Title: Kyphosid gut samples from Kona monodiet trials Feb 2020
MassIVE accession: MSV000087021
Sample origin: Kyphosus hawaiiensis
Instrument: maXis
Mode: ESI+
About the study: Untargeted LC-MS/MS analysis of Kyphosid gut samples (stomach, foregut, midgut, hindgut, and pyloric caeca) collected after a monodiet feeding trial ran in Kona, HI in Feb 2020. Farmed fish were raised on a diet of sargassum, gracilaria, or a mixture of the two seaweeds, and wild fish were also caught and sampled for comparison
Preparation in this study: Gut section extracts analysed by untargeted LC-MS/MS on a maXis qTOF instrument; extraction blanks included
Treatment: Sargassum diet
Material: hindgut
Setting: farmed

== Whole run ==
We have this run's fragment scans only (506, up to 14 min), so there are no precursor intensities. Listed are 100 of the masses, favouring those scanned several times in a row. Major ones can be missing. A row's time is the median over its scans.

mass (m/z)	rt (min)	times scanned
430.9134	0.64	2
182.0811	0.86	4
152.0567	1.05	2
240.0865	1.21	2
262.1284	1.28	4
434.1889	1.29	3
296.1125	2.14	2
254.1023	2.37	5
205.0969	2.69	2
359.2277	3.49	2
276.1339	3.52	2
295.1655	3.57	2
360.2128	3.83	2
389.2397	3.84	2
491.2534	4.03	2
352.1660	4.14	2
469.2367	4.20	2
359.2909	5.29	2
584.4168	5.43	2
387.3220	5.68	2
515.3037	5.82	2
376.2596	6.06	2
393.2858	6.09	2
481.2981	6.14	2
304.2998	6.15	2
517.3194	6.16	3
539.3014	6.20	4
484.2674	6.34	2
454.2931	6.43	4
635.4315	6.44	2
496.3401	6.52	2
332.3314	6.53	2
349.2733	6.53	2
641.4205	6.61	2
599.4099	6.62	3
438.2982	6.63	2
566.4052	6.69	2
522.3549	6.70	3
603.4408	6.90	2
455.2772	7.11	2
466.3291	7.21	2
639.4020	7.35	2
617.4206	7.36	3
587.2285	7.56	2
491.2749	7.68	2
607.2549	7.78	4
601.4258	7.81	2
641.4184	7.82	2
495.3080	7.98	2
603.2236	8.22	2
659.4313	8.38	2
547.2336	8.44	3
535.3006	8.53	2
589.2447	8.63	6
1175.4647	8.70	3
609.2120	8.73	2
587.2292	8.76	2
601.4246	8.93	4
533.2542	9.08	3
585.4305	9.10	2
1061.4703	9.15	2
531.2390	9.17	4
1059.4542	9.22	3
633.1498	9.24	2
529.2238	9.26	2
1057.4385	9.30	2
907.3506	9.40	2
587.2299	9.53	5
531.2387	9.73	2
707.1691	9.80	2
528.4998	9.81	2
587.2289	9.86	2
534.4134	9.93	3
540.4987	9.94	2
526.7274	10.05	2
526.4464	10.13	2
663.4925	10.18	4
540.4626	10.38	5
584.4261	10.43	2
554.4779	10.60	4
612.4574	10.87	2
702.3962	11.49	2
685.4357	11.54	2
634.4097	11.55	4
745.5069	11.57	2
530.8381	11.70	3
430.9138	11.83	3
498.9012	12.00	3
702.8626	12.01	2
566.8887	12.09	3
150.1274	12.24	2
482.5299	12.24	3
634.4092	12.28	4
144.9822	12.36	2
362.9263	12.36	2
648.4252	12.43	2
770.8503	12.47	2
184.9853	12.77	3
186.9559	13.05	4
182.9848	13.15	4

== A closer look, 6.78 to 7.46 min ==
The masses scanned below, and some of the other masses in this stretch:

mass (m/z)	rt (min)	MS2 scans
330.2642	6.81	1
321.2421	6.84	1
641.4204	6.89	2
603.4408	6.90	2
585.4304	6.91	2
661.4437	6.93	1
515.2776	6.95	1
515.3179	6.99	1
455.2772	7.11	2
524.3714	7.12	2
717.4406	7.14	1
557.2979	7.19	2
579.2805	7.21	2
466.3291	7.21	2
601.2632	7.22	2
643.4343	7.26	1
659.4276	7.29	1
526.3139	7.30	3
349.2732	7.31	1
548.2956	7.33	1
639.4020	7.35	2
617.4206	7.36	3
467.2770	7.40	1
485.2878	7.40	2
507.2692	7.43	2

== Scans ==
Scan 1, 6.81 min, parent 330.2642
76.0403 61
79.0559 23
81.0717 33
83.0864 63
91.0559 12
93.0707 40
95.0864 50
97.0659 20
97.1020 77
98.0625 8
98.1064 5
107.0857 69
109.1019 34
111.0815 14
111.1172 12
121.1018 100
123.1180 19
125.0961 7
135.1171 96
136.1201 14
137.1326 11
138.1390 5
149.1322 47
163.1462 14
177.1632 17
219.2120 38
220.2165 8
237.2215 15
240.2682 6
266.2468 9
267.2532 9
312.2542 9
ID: C18H36NO4+; most likely C18H35NO4 as [M+H]+. No structure assigned. (p = 0.99).
Annotated peaks:
- 76.0403 C2H6NO2+
- 83.0864 C6H11+
- 93.0707 C7H9+
- 95.0864 C7H11+
- 97.0659 C6H9O+
- 97.1020 C7H13+
- 107.0857 C8H11+
- 109.1019 C8H13+
- 111.0815 C7H11O+
- 111.1172 C8H15+
- 121.1018 C9H13+
- 123.1180 C9H15+
- 125.0961 C8H13O+
- 135.1171 C10H15+
- 137.1326 C10H17+
- 149.1322 C11H17+
- 219.2120 C16H27+
- 237.2215 C16H29O+
- 240.2682 C16H34N+
- 312.2542 C18H34NO3+

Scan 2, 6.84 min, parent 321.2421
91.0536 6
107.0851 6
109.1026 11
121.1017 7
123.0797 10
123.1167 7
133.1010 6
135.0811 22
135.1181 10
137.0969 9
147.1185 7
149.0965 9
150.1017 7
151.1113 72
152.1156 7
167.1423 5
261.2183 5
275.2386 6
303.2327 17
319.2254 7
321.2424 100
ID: C20H33O3+; most likely C20H32O3 as [M+H]+. No structure assigned. (p = 0.73).
Annotated peaks:
- 91.0536 C7H7+
- 107.0851 C8H11+
- 121.1017 C9H13+
- 123.1167 C9H15+
- 133.1010 C10H13+
- 135.0811 C9H11O+
- 135.1181 C10H15+
- 137.0969 C9H13O+
- 149.0965 C10H13O+
- 151.1113 C10H15O+
- 303.2327 C20H31O2+
- 321.2424 precursor

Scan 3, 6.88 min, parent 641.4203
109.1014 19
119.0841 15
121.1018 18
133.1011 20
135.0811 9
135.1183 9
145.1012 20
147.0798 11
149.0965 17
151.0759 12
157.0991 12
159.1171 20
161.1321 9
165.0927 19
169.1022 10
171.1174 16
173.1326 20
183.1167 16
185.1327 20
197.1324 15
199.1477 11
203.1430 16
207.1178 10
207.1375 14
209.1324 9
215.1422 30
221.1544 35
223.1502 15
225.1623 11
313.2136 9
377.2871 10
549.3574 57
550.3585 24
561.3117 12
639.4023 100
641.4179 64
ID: C42H57O5+; most likely C42H56O5 as [M+H]+. No structure assigned. This scan alone may not settle the call. (p = 0.72).
Annotated peaks:
- 109.1014 C8H13+
- 121.1018 C9H13+
- 133.1011 C10H13+
- 135.0811 C9H11O+
- 145.1012 C11H13+
- 147.0798 C10H11O+
- 149.0965 C10H13O+
- 151.0759 C9H11O2+
- 159.1171 C12H15+
- 161.1321 C12H17+
- 169.1022 C13H13+
- 171.1174 C13H15+
- 173.1326 C13H17+
- 183.1167 C14H15+
- 185.1327 C14H17+
- 197.1324 C15H17+
- 199.1477 C15H19+
- 203.1430 C14H19O+
- 207.1178 C16H15+
- 207.1375 C13H19O2+
- 209.1324 C16H17+
- 221.1544 C14H21O2+
- 549.3574 C35H49O5+
- 641.4179 precursor
Ranked candidates for C42H58O6 [M+H-H2O]+:
- 0.18 Fucoxanthin, CC(=O)OC1CC(C)(C)C(=C=CC(C)=CC=CC(C)=CC=CC=C(C)C=CC=C(C)C(=O)CC23OC2(C)CC(O)CC3(C)C)C(C)(O)C1
- 0.82 none of these

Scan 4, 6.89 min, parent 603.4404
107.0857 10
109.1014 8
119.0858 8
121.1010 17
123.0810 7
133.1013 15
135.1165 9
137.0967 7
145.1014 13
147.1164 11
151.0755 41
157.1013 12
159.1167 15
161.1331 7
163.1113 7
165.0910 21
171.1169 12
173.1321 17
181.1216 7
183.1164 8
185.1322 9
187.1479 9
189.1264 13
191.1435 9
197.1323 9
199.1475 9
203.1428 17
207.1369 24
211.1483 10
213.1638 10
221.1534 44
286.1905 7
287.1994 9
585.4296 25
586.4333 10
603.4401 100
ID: Best ion formula, uncertain: C40H59O4+. (p = 0.89).
Annotated peaks:
- 107.0857 C8H11+
- 109.1014 C8H13+
- 119.0858 C9H11+
- 121.1010 C9H13+
- 123.0810 C8H11O+
- 133.1013 C10H13+
- 135.1165 C10H15+
- 137.0967 C9H13O+
- 145.1014 C11H13+
- 147.1164 C11H15+
- 151.0755 C9H11O2+
- 157.1013 C12H13+
- 159.1167 C12H15+
- 161.1331 C12H17+
- 163.1113 C11H15O+
- 165.0910 C10H13O2+
- 171.1169 C13H15+
- 173.1321 C13H17+
- 183.1164 C14H15+
- 185.1322 C14H17+
- 187.1479 C14H19+
- 191.1435 C13H19O+
- 197.1323 C15H17+
- 203.1428 C14H19O+
- 211.1483 C16H19+
- 213.1638 C16H21+
- 221.1534 C14H21O2+
- 603.4401 precursor

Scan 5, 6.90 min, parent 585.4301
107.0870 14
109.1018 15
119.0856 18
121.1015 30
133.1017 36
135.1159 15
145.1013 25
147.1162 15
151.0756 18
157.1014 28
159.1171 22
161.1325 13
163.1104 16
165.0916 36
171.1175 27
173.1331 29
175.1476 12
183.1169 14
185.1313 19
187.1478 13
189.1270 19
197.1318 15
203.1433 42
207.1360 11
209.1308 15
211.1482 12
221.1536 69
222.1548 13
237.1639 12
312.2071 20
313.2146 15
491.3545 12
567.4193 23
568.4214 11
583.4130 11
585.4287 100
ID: Ion formula C40H57O3+; adduct and structure open. (p = 1.00). Likely class: Prenol lipids.
Annotated peaks:
- 109.1018 C8H13+
- 119.0856 C9H11+
- 121.1015 C9H13+
- 133.1017 C10H13+
- 145.1013 C11H13+
- 147.1162 C11H15+
- 151.0756 C9H11O2+
- 157.1014 C12H13+
- 159.1171 C12H15+
- 161.1325 C12H17+
- 165.0916 C10H13O2+
- 171.1175 C13H15+
- 173.1331 C13H17+
- 175.1476 C13H19+
- 183.1169 C14H15+
- 187.1478 C14H19+
- 189.1270 C13H17O+
- 203.1433 C14H19O+
- 211.1482 C16H19+
- 221.1536 C14H21O2+
- 237.1639 C18H21+
- 491.3545 C33H47O3+
- 567.4193 C40H55O2+
- 585.4287 precursor

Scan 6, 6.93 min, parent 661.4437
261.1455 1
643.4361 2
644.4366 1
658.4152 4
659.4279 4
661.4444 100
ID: C40H62NaO6+; most likely C40H62O6 as [M+Na]+. No structure assigned.

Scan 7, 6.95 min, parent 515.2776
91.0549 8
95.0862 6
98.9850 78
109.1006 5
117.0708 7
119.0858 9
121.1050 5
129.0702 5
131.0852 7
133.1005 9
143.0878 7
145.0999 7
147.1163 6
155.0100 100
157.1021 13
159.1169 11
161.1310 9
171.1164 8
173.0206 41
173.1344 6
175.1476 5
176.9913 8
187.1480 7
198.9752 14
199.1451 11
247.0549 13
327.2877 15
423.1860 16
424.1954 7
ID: Best ion formula, uncertain: C26H44O8P+. This ion alone may not settle the call. (p = 0.72).
Annotated peaks:
- 91.0549 C7H7+
- 95.0862 C7H11+
- 98.9850 H4O4P+
- 109.1006 C8H13+
- 117.0708 C9H9+
- 119.0858 C9H11+
- 129.0702 C10H9+
- 131.0852 C10H11+
- 147.1163 C11H15+
- 155.0100 C3H8O5P+
- 157.1021 C12H13+
- 159.1169 C12H15+
- 171.1164 C13H15+
- 173.0206 C3H10O6P+
- 175.1476 C13H19+
- 187.1480 C14H19+

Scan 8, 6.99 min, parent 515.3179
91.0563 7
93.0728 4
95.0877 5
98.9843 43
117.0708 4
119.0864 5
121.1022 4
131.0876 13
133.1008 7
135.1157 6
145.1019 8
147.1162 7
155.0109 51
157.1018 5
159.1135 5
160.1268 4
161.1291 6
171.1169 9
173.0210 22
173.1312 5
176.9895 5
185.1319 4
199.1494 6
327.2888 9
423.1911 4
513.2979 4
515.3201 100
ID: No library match. No formula scored well. Fragments with one fitting formula: 171.1169 C13H15+, 161.1291 C7H17N2O2+, 159.1135 C7H15N2O2+, 157.1018 C12H13+, 145.1019 C11H13+.

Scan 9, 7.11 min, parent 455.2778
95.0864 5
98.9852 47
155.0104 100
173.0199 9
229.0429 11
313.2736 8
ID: C21H44O8P+; most likely C21H43O8P as [M+H]+. No structure assigned. (p = 0.96).
Annotated peaks:
- 95.0864 C7H11+
- 98.9852 H4O4P+
- 155.0104 C3H8O5P+
- 313.2736 C19H37O3+

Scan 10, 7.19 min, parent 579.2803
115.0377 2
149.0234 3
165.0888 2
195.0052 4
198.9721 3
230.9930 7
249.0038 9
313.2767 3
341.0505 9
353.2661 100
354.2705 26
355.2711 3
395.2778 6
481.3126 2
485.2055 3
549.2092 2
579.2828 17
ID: Probably SQMG 16:0, C25H48O11S, as [M+Na]+. (p = 0.74).
Annotated peaks:
- 353.2661 C19H38NaO4+
- 395.2778 C21H40NaO5+
- 579.2828 precursor

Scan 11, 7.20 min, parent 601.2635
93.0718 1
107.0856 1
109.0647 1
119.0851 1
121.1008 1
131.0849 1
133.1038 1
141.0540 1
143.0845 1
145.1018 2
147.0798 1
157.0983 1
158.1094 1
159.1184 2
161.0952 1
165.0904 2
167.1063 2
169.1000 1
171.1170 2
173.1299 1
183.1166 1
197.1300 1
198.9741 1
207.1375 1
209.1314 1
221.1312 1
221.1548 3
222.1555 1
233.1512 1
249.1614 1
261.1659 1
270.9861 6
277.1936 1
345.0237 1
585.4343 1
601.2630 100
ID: Comes out with scan 10, and together they fit one molecule, C25H48O11S, as [M+Na]+ there and [M+2Na-H]+ here. From this scan alone: Best ion formula, uncertain: C30H42NaO11+. This scan alone may not settle the call. (p = 0.68).
Annotated peaks:
- 107.0856 C8H11+
- 109.0647 C7H9O+
- 119.0851 C9H11+
- 121.1008 C9H13+
- 131.0849 C10H11+
- 141.0540 C7H9O3+
- 145.1018 C11H13+
- 147.0798 C10H11O+
- 158.1094 C12H14+•
- 165.0904 C10H13O2+
- 167.1063 C10H15O2+
- 171.1170 C13H15+
- 183.1166 C14H15+
- 207.1375 C13H19O2+
- 221.1548 C14H21O2+
- 233.1512 C13H22NaO2+
- 601.2630 precursor

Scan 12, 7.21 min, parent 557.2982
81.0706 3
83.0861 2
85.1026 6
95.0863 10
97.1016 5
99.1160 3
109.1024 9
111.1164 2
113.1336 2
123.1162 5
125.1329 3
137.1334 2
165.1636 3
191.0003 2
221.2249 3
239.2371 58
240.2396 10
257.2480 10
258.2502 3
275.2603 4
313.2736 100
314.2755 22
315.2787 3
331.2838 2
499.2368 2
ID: Elutes with scan 10, and the two masses fit one molecule, C25H48O11S, as [M+Na]+ there and [M+H]+ here. Tentatively the lipid SQMG 16:0 (C25H48O11S, [M+H]+). (p = 0.66).
Annotated peaks:
- 95.0863 C7H11+
- 97.1016 C7H13+
- 109.1024 C8H13+
- 123.1162 C9H15+
- 239.2371 C16H31O+
- 257.2480 C16H33O2+
- 313.2736 C19H37O3+

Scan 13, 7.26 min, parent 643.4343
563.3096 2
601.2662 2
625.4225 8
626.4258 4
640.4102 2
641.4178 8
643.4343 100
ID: C40H60NaO5+; most likely C40H60O5 as [M+Na]+. No structure assigned.

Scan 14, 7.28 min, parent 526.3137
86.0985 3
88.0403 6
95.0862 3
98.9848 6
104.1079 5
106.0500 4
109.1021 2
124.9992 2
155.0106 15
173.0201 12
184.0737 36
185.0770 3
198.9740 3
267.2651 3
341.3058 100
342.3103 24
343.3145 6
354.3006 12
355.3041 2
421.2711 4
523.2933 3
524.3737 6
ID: Tentatively the lipid LPS 18:0 (C24H48NO9P, [M+H]+). (p = 0.57).
Annotated peaks:
- 88.0403 C3H6NO2+
- 98.9848 H4O4P+
- 104.1079 C5H14NO+
- 106.0500 C3H8NO3+
- 155.0106 C3H8O5P+
- 184.0737 C5H15NO4P+
- 341.3058 C21H41O3+
- 354.3006 C21H40NO3+

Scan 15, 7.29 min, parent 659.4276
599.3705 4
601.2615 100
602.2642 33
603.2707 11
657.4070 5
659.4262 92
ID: Best ion formula, uncertain: C40H60NaO6+. This scan alone may not settle the call. Much of the strong signal is not assigned to this ion.

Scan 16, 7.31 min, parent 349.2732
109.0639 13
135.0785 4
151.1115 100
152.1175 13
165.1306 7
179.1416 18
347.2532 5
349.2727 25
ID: C22H37O3+; most likely C22H36O3 as [M+H]+. No structure assigned. This scan alone may not settle the call. (p = 0.77).
Annotated peaks:
- 151.1115 C10H15O+
- 349.2727 precursor

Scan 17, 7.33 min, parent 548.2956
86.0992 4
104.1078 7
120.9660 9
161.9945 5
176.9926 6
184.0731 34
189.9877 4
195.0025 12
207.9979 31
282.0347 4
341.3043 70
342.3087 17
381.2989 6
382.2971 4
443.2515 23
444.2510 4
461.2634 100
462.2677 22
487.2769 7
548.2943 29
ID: Appears at about the same time as scan 14, and the two masses fit one molecule, C24H48NO9P, as [M+H]+ there and [M+Na]+ here. That would make the ion C24H48NNaO9P+.

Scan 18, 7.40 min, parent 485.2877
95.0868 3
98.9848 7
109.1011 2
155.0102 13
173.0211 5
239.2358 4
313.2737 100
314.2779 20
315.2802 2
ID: C22H45O9P, seen as [M+H]+: LPG 16:0.
Annotated peaks:
- 109.1011 C8H13+
- 155.0102 C3H8O5P+
- 173.0211 C3H10O6P+
- 313.2737 C19H37O3+

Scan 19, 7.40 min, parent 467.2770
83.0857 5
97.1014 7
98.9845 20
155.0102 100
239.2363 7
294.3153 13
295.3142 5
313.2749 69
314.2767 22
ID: Elutes with scan 18, and the two masses fit one molecule, C22H45O9P, as [M+H]+ there and [M+H-H2O]+ here. So this ion is probably C22H44O8P+.
Annotated peaks:
- 83.0857 C6H11+
- 97.1014 C7H13+
- 98.9845 H4O4P+
- 155.0102 C3H8O5P+
- 313.2749 C19H37O3+

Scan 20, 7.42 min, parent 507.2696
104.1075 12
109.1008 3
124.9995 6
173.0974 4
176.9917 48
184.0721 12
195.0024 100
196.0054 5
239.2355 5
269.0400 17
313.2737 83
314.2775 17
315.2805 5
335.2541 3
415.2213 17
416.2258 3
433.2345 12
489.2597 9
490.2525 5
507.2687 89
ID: Comes out with scan 18, and the two masses fit one molecule, C22H45O9P, as [M+H]+ there and [M+Na]+ here. Probably LPG 16:0, C22H45O9P, as [M+Na]+. (p = 0.90).
Annotated peaks:
- 195.0024 C3H9NaO6P+
- 313.2737 C19H37O3+
- 433.2345 C19H39NaO7P+
- 489.2597 C22H43NaO8P+
- 507.2687 precursor

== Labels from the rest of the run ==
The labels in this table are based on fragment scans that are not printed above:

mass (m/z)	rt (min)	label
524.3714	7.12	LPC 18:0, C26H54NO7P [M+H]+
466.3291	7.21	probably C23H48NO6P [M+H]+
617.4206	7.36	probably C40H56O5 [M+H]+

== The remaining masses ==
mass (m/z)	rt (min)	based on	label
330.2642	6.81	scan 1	probably C18H35NO4 [M+H]+
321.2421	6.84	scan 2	probably C20H32O3 [M+H]+
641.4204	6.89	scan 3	probably C42H56O5 [M+H]+
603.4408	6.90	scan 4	tentatively C40H59O4+
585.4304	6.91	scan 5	C40H57O3+
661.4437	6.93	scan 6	probably C40H62O6 [M+Na]+
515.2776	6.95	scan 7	tentatively C26H44O8P+
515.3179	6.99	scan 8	not assigned
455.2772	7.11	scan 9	probably C21H43O8P [M+H]+
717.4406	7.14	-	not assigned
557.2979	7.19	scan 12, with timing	probably [M+H]+ of the molecule that gives 579.2805 (likely SQMG 16:0)
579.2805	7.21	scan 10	likely SQMG 16:0, C25H48O11S [M+Na]+
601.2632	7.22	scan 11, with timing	tentatively C30H42NaO11+, though it may just be [M+2Na-H]+ of the molecule that gives 579.2805 (likely SQMG 16:0)
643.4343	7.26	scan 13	probably C40H60O5 [M+Na]+
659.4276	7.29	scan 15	tentatively C40H60NaO6+ (the spectrum may be mixed)
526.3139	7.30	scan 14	tentatively LPS 18:0, C24H48NO9P [M+H]+
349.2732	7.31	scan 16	probably C22H36O3 [M+H]+
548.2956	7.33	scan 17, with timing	probably [M+Na]+ of the molecule that gives 526.3139 (tentatively LPS 18:0)
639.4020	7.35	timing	probably [M+Na]+ of the molecule that gives 617.4206 (C40H56O5)
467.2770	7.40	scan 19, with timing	probably [M+H-H2O]+ of the molecule that gives 485.2878 (putatively LPG 16:0)
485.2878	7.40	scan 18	putatively LPG 16:0, C22H45O9P [M+H]+
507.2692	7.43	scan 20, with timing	probably [M+Na]+ of the molecule that gives 485.2878 (putatively LPG 16:0)

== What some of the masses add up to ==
- At 7.21 min, 2 masses probably come from one molecule, likely SQMG 16:0 (C25H48O11S): 579.2805 [M+Na]+ and 557.2979 [M+H]+.
- At 7.30 min, 2 masses probably come from one molecule, tentatively LPS 18:0 (C24H48NO9P): 526.3139 [M+H]+ and 548.2956 [M+Na]+.
- At 7.36 min, 2 masses probably come from one molecule, C40H56O5: 617.4206 [M+H]+ and 639.4020 [M+Na]+.
- At 7.40 min, 3 masses probably come from one molecule, putatively LPG 16:0 (C22H45O9P): 485.2878 [M+H]+, 507.2692 [M+Na]+ and 467.2770 [M+H-H2O]+.